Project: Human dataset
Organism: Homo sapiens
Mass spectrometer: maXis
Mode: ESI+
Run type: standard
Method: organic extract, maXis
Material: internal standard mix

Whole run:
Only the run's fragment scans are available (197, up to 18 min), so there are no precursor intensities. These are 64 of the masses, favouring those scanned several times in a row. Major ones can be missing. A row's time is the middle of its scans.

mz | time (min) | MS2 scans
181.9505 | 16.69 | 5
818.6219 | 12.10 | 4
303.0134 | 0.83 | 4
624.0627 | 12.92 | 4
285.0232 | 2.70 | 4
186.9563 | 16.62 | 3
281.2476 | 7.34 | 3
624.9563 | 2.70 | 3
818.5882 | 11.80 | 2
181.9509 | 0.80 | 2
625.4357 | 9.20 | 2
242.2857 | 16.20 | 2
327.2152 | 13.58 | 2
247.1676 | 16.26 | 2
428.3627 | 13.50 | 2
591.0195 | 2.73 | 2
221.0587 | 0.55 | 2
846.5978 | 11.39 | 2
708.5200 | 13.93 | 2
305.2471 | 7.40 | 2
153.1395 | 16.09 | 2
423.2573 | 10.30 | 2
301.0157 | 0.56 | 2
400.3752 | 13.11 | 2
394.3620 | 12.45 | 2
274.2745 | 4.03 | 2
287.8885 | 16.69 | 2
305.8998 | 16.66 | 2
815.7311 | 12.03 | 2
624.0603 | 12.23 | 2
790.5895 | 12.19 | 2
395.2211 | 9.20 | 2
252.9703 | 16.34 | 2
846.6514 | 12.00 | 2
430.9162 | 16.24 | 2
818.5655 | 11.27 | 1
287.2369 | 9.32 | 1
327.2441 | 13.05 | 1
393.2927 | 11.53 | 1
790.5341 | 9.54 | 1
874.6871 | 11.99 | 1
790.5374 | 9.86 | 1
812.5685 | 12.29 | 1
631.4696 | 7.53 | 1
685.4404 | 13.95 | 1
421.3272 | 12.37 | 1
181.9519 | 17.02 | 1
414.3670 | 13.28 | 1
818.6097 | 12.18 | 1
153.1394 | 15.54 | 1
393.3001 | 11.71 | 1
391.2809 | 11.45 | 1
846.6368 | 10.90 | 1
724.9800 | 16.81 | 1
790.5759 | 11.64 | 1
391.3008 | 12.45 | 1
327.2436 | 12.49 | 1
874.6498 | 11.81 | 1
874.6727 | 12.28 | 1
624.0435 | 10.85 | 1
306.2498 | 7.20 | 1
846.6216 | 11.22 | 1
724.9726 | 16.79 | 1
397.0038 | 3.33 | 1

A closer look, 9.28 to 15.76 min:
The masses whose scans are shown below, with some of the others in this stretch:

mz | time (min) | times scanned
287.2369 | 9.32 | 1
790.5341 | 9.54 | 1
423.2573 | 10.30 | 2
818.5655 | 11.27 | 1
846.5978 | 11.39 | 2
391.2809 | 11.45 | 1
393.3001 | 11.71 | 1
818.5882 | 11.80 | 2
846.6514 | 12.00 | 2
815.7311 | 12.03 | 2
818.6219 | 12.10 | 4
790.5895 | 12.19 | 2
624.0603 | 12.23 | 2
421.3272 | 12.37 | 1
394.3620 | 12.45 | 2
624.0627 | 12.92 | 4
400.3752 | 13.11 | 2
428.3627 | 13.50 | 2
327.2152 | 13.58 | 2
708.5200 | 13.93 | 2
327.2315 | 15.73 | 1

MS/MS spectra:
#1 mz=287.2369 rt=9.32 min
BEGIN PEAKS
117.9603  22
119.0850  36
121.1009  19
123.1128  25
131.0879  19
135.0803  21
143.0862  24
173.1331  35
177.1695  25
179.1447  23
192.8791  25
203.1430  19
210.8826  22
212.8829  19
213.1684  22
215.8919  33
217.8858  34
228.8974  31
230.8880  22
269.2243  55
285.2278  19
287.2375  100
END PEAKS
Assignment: Composition C20H31O+; not identified further. Some main peaks are unassigned, so the spectrum may be mixed.

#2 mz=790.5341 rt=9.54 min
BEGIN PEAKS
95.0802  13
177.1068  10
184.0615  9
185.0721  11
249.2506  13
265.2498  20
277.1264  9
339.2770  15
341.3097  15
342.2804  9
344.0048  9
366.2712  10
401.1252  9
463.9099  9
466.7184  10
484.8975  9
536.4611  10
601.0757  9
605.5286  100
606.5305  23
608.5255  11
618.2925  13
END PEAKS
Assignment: Formula: undetermined. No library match.

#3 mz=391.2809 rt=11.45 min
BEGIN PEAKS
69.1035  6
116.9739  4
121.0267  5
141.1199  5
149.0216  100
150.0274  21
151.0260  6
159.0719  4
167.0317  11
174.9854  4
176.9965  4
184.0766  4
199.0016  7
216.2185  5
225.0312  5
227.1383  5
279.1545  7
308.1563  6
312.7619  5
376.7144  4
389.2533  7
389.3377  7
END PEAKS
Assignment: C24H39O4+; most likely C24H38O4 as [M+H]+. No structure assigned. Class: Benzene and substituted derivatives.
Peaks: 121.0267 = C7H5O2+; 149.0216 = C8H5O3+

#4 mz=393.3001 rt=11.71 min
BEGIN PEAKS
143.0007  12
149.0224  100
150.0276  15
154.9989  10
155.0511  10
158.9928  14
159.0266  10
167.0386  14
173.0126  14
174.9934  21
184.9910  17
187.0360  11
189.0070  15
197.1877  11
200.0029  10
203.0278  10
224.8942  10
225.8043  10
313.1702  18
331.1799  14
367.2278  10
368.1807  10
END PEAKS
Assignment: Best ion formula, uncertain: C24H41O4+. Some main peaks are unassigned, so the spectrum may be mixed.

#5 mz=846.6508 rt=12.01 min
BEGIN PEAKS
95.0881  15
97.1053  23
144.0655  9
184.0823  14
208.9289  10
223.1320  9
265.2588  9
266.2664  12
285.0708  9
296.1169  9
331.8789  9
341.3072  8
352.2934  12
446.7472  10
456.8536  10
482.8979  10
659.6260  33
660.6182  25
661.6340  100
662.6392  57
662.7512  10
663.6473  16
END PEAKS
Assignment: Formula: undetermined. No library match.

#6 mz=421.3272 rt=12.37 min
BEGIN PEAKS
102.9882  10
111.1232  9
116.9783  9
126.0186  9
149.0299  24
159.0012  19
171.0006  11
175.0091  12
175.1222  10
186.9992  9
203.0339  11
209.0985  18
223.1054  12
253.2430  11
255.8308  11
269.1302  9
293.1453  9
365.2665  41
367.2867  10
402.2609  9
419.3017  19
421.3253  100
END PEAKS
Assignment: Mass differences fit C4H8 to 365.2665. Formula: undetermined. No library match.

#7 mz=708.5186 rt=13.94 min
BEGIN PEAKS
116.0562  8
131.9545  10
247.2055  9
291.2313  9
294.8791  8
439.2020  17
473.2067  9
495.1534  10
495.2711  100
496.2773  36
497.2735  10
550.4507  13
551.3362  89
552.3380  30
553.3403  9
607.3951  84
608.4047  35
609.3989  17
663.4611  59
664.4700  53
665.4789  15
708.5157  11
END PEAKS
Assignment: Mass differences fit C2H7N to 663.4611. Formula candidates: C44H70NO6+, score 0.20; C37H75NO9P+, score 0.15. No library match.

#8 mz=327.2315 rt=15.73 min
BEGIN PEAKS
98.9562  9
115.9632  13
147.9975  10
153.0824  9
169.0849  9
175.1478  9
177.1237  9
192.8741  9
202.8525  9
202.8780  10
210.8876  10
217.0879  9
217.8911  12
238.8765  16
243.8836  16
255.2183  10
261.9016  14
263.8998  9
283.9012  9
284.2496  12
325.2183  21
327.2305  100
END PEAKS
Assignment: Best ion formula, uncertain: C22H31O2+.

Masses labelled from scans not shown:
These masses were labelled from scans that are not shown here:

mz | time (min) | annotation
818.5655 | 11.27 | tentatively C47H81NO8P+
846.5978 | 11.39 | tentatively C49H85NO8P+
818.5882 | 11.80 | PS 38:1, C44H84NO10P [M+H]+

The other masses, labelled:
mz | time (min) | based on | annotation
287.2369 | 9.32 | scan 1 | probably C20H31O+ (the spectrum may be mixed)
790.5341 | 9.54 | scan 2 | unknown
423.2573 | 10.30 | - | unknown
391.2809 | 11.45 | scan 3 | probably C24H38O4 [M+H]+
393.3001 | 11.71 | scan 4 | tentatively C24H41O4+ (the spectrum may be mixed)
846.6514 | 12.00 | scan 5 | unknown
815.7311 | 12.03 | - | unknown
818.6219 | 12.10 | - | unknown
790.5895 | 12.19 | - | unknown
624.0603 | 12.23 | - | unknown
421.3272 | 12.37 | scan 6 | unknown
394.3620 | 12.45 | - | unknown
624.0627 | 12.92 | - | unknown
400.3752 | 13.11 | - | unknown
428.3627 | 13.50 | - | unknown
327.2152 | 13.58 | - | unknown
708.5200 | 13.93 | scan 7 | unknown
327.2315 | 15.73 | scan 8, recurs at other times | tentatively C22H31O2+ (perhaps background, or a peak's tail)